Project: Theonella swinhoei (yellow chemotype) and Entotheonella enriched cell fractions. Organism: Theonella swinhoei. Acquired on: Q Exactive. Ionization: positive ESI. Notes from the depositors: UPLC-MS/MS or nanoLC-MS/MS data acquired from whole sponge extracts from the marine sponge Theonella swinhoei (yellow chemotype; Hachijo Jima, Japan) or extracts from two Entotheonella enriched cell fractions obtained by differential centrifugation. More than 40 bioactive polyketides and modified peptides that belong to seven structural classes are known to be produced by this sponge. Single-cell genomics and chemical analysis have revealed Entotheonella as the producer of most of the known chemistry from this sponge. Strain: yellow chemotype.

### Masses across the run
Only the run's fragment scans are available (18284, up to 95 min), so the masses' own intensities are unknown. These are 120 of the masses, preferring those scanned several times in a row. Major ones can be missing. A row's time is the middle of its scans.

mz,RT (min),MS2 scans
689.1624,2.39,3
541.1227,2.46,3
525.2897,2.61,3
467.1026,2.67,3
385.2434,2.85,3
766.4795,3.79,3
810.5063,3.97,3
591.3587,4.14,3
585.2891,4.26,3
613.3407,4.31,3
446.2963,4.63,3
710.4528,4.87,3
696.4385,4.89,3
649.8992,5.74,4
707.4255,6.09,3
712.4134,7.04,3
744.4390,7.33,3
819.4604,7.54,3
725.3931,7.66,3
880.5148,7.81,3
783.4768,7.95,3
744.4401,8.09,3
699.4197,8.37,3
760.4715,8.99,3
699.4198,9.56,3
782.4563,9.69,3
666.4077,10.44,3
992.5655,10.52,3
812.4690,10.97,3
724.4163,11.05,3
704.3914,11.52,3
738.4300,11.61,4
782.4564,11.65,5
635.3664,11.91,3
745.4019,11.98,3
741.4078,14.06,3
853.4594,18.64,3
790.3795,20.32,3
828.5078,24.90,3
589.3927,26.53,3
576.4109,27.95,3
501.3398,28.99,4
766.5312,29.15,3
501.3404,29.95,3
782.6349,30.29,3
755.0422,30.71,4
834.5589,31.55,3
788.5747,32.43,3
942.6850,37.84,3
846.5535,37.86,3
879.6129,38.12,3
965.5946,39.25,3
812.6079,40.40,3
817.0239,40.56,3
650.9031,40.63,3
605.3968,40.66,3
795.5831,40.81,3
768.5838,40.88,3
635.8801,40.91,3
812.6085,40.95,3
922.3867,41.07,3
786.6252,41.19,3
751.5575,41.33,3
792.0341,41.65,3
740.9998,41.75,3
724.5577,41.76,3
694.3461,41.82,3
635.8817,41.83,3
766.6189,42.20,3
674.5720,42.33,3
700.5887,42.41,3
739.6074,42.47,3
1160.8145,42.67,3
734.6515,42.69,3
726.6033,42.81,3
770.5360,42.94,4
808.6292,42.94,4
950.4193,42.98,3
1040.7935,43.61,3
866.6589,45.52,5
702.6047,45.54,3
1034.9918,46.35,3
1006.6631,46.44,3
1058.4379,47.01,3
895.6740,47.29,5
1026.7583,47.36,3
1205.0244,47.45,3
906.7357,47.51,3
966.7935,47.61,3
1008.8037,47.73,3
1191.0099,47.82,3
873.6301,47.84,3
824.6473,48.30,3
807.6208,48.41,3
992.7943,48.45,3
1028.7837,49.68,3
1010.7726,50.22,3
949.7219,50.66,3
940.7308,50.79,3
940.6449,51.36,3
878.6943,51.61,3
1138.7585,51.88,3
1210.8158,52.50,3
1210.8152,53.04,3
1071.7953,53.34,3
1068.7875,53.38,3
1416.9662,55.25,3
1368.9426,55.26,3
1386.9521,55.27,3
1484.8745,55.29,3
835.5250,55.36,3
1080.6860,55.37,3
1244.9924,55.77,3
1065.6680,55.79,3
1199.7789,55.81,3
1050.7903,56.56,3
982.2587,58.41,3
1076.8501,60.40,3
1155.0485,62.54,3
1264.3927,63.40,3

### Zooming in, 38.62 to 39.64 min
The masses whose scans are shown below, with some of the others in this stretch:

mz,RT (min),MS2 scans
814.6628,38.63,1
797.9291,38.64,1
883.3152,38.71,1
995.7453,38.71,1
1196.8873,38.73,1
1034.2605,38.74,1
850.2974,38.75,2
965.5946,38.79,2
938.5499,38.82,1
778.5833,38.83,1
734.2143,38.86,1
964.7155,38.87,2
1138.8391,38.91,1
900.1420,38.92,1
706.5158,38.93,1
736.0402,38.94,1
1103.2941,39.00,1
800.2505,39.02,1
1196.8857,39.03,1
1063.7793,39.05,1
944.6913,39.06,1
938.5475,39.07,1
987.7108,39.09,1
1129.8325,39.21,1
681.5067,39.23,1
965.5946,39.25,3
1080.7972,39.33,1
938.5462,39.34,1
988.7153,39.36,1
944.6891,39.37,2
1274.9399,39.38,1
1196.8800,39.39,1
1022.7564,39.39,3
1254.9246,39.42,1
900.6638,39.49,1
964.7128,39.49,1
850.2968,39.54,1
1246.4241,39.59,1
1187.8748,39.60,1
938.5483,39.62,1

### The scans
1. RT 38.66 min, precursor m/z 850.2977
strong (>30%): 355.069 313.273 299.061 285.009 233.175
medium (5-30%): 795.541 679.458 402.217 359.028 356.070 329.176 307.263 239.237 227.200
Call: Reads as siloxane background ion. This scan alone may not settle the call.

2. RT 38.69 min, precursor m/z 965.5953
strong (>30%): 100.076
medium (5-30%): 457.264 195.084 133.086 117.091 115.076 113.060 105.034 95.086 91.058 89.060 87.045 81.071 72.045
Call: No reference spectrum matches. No formula scored well. By mass alone: 89.060 C4H9O2+, 87.045 C4H7O2+, 81.071 C6H9+, 72.045 C3H6NO+. Commonly read as 89.060 (polyethylene glycol unit), though other structures fit.

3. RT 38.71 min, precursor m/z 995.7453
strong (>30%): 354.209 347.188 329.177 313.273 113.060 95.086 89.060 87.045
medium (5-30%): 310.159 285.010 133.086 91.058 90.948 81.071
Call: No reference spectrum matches. No formula scored well. By mass alone: 89.060 C4H9O2+, 87.045 C4H7O2+, 81.071 C6H9+. Commonly read as 89.060 (polyethylene glycol unit), though other structures fit.

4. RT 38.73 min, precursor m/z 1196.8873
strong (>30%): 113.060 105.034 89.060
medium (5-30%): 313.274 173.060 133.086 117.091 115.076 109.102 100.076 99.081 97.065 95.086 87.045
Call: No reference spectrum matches. No formula scored well. By mass alone: 89.060 C4H9O2+, 87.045 C4H7O2+. Commonly read as 89.060 (polyethylene glycol unit), though other structures fit.

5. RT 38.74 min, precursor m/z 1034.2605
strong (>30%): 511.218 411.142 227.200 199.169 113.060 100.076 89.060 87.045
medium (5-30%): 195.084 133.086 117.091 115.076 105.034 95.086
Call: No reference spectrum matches. No formula scored well. By mass alone: 89.060 C4H9O2+, 87.045 C4H7O2+. Commonly read as 89.060 (polyethylene glycol unit), though other structures fit.

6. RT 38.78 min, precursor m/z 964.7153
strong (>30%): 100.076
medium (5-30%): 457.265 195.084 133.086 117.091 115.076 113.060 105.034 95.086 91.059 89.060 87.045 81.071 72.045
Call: Tentative composition C48H102NO17+. This spectrum alone may not be enough to confirm it.
Annotated peaks:
  81.071 C6H9+
  87.045 C4H7O2+
  89.060 C4H9O2+
  95.086 C7H11+
  105.034 C7H5O+
  113.060 C6H9O2+
  115.076 C6H11O2+
  117.091 C6H13O2+

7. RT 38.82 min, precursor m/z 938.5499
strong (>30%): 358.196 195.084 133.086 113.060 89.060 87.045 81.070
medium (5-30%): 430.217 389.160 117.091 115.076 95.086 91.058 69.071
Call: Tentative composition C49H80NO16+.
Annotated peaks:
  69.071 C5H9+
  81.070 C6H9+
  87.045 C4H7O2+
  89.060 C4H9O2+
  95.086 C7H11+
  113.060 C6H9O2+
  115.076 C6H11O2+
  117.091 C6H13O2+
  389.160 C21H25O7+
  430.217 C31H28NO+

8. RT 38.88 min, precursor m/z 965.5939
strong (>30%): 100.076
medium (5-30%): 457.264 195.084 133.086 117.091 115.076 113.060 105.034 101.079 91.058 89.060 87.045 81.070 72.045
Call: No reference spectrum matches. No formula scored well. By mass alone: 89.060 C4H9O2+, 87.045 C4H7O2+, 81.070 C6H9+, 72.045 C3H6NO+. Commonly read as 89.060 (polyethylene glycol unit), though other structures fit.

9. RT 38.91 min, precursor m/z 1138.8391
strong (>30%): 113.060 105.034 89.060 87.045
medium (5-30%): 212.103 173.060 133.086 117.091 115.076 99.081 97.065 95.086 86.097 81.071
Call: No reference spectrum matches. No formula scored well. By mass alone: 89.060 C4H9O2+, 87.045 C4H7O2+, 86.097 C5H12N+, 81.071 C6H9+. Commonly read as 89.060 (polyethylene glycol unit), though other structures fit.

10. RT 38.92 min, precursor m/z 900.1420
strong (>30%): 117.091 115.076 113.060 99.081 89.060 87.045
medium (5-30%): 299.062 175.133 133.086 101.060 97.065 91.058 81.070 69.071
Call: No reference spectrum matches. No formula scored well. By mass alone: 89.060 C4H9O2+, 87.045 C4H7O2+, 81.070 C6H9+, 69.071 C5H9+. Commonly read as 89.060 (polyethylene glycol unit), though other structures fit.

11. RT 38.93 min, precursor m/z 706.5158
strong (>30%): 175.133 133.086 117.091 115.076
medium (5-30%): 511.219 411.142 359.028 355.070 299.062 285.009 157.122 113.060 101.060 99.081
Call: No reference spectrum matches. No formula scored well.

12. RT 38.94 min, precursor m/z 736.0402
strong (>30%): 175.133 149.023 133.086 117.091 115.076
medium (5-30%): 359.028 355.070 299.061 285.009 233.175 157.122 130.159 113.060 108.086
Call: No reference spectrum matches. No formula scored well. By mass alone: 130.159 C8H20N+.

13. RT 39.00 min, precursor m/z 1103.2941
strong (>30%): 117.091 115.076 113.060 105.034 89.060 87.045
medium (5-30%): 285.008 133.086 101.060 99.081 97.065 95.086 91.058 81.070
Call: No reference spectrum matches. No formula scored well. By mass alone: 89.060 C4H9O2+, 87.045 C4H7O2+, 81.070 C6H9+. Commonly read as 89.060 (polyethylene glycol unit), though other structures fit.

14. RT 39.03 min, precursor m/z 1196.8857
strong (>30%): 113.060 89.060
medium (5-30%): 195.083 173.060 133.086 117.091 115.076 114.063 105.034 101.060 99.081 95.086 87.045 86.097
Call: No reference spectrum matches. No formula scored well. By mass alone: 89.060 C4H9O2+, 87.045 C4H7O2+, 86.097 C5H12N+. Commonly read as 89.060 (polyethylene glycol unit), though other structures fit.

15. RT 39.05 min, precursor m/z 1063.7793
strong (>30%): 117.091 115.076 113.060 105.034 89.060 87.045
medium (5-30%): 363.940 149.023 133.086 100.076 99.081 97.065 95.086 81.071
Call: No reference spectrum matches. No formula scored well. By mass alone: 89.060 C4H9O2+, 87.045 C4H7O2+, 81.071 C6H9+. Commonly read as 89.060 (polyethylene glycol unit), though other structures fit.

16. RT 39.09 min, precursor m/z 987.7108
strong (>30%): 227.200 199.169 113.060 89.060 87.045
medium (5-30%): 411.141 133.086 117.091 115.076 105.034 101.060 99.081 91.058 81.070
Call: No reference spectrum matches. No formula scored well. By mass alone: 89.060 C4H9O2+, 87.045 C4H7O2+, 81.070 C6H9+. Commonly read as 89.060 (polyethylene glycol unit), though other structures fit.

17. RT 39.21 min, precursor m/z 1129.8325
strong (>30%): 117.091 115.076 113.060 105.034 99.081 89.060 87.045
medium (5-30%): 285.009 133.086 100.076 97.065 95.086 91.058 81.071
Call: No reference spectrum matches. No formula scored well. By mass alone: 89.060 C4H9O2+, 87.045 C4H7O2+, 81.071 C6H9+. Commonly read as 89.060 (polyethylene glycol unit), though other structures fit.

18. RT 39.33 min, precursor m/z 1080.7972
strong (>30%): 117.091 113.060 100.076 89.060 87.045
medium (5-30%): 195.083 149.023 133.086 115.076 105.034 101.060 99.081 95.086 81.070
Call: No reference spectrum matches. No formula scored well. By mass alone: 89.060 C4H9O2+, 87.045 C4H7O2+. Commonly read as 89.060 (polyethylene glycol unit), though other structures fit.

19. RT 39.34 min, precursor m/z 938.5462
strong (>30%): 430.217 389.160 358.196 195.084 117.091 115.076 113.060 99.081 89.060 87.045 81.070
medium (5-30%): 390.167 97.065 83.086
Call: Tentative composition C49H80NO16+.
Annotated peaks:
  81.070 C6H9+
  83.086 C6H11+
  87.045 C4H7O2+
  89.060 C4H9O2+
  97.065 C6H9O+
  99.081 C6H11O+
  113.060 C6H9O2+
  115.076 C6H11O2+
  117.091 C6H13O2+
  389.160 C21H25O7+
  430.217 C31H28NO+

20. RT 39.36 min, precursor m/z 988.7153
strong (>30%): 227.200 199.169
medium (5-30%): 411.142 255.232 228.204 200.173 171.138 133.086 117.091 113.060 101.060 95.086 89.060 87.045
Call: C50H102NO17+; most likely C50H98O17 as [M+NH4]+. No structure assigned.
Structure candidates for C50H98O17 [M+NH4]+, most likely first:
  CCCCCCCCCCCC(=O)OCCOCCOCCOCCOCCOCCOCCOCCOCCOCCOCCOCCOCCOCCOC(=O)CCCCCCCCC (in silico) (16%)
  something else (84%)
Annotated peaks:
  87.045 C4H7O2+
  89.060 C4H9O2+
  95.086 C7H11+
  101.060 C5H9O2+
  113.060 C6H9O2+
  117.091 C6H13O2+
  171.138 C10H19O2+
  199.169 C12H23O2+
  227.200 C14H27O2+
  255.232 C16H31O2+

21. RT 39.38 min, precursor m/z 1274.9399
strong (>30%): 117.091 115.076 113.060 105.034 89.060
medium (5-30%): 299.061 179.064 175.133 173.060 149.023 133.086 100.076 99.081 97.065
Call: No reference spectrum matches. No formula scored well. By mass alone: 89.060 C4H9O2+. Commonly read as 89.060 (polyethylene glycol unit), though other structures fit.

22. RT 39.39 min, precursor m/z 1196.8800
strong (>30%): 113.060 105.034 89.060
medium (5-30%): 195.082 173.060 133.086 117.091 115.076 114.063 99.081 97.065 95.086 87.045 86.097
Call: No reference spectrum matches. No formula scored well. By mass alone: 89.060 C4H9O2+, 87.045 C4H7O2+, 86.097 C5H12N+. Commonly read as 89.060 (polyethylene glycol unit), though other structures fit.

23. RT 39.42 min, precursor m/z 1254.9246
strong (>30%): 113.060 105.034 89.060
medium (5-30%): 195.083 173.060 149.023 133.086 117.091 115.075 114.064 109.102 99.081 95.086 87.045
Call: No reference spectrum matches. No formula scored well. By mass alone: 89.060 C4H9O2+, 87.045 C4H7O2+. Commonly read as 89.060 (polyethylene glycol unit), though other structures fit.

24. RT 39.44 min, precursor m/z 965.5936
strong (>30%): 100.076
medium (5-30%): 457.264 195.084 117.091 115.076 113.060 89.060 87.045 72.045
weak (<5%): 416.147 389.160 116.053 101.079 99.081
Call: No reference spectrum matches. No formula scored well. By mass alone: 89.060 C4H9O2+, 87.045 C4H7O2+, 72.045 C3H6NO+.

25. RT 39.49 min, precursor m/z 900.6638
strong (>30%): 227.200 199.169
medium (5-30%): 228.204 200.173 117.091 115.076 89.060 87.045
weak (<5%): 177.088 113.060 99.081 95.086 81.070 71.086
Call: C46H94NO15+; most likely C46H90O15 as [M+NH4]+. No structure assigned.
Structure candidates for C46H90O15 [M+NH4]+, most likely first:
  CCCCCCCCCCCC(=O)OCCOCCOCCOCCOCCOCCOCCOCCOCCOCCOCCOCCOC(=O)CCCCCCCCC (48%)
  CCCCCCCCCCCCCC(=O)OCCOCCOCCOCCOCCOCCOCCOCCOCCOCCOCCOCCOC(=O)CCCCCCC (in silico) (8%)
  something else (44%)
Annotated peaks:
  71.086 C5H11+
  81.070 C6H9+
  87.045 C4H7O2+
  89.060 C4H9O2+
  95.086 C7H11+
  99.081 C6H11O+
  113.060 C6H9O2+
  115.076 C6H11O2+
  117.091 C6H13O2+
  199.169 C12H23O2+
  227.200 C14H27O2+

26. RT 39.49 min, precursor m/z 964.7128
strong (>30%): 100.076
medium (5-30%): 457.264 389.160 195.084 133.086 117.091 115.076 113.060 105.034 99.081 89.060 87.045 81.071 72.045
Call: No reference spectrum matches. No formula scored well. By mass alone: 89.060 C4H9O2+, 87.045 C4H7O2+, 81.071 C6H9+, 72.045 C3H6NO+. Commonly read as 89.060 (polyethylene glycol unit), though other structures fit.

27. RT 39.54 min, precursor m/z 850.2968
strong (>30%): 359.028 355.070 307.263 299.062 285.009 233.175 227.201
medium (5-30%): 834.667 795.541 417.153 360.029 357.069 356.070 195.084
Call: Reads as siloxane background ion.

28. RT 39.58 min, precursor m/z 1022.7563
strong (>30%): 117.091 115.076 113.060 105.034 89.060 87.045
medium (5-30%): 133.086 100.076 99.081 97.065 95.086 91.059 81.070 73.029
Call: Tentative composition C51H108NO18+. This spectrum alone may not be enough to confirm it.
Annotated peaks:
  73.029 C3H5O2+
  81.070 C6H9+
  87.045 C4H7O2+
  89.060 C4H9O2+
  95.086 C7H11+
  97.065 C6H9O+
  99.081 C6H11O+
  105.034 C7H5O+
  113.060 C6H9O2+
  115.076 C6H11O2+
  117.091 C6H13O2+

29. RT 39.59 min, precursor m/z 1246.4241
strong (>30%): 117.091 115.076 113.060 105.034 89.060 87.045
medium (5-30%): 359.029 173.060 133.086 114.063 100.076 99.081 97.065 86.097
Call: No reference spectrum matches. No formula scored well. By mass alone: 89.060 C4H9O2+, 87.045 C4H7O2+, 86.097 C5H12N+. Commonly read as 89.060 (polyethylene glycol unit), though other structures fit.

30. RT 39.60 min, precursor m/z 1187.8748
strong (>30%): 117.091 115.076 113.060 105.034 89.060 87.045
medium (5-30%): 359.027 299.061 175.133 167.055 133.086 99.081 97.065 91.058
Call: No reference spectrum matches. No formula scored well. By mass alone: 89.060 C4H9O2+, 87.045 C4H7O2+. Commonly read as 89.060 (polyethylene glycol unit), though other structures fit.

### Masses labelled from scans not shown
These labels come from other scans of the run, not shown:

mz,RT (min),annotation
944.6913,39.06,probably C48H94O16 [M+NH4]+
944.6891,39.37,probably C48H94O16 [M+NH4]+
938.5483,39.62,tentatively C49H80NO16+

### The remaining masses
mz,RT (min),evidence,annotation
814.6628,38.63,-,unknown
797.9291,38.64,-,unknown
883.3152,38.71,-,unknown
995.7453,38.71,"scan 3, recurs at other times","unknown (perhaps background, or a peak's tail)"
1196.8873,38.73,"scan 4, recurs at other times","unknown (perhaps background, or a peak's tail)"
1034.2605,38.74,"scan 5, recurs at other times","unknown (perhaps background, or a peak's tail)"
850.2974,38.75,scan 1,probably a siloxane background ion
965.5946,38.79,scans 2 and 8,unknown
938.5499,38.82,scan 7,tentatively C49H80NO16+
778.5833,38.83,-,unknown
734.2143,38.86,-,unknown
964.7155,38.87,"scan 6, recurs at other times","tentatively C48H102NO17+ (perhaps background, or a peak's tail)"
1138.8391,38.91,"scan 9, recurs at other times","unknown (perhaps background, or a peak's tail)"
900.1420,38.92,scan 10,unknown
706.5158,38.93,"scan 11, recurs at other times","unknown (perhaps background, or a peak's tail)"
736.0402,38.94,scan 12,unknown
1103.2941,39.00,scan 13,unknown
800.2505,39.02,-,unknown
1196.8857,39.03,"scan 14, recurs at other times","unknown (perhaps background, or a peak's tail)"
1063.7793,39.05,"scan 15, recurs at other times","unknown (perhaps background, or a peak's tail)"
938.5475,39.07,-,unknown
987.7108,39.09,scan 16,unknown
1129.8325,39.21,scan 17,unknown
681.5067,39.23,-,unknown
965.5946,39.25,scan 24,unknown
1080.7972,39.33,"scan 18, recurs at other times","unknown (perhaps background, or a peak's tail)"
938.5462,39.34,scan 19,tentatively C49H80NO16+
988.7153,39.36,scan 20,probably C50H98O17 [M+NH4]+
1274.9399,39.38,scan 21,unknown
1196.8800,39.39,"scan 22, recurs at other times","unknown (perhaps background, or a peak's tail)"
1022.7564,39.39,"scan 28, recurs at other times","tentatively C51H108NO18+ (perhaps background, or a peak's tail)"
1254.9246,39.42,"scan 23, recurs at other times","unknown (perhaps background, or a peak's tail)"
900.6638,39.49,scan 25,probably C46H90O15 [M+NH4]+
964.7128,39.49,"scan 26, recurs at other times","unknown (perhaps background, or a peak's tail)"
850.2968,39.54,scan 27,probably a siloxane background ion
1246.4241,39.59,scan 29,unknown
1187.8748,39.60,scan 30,unknown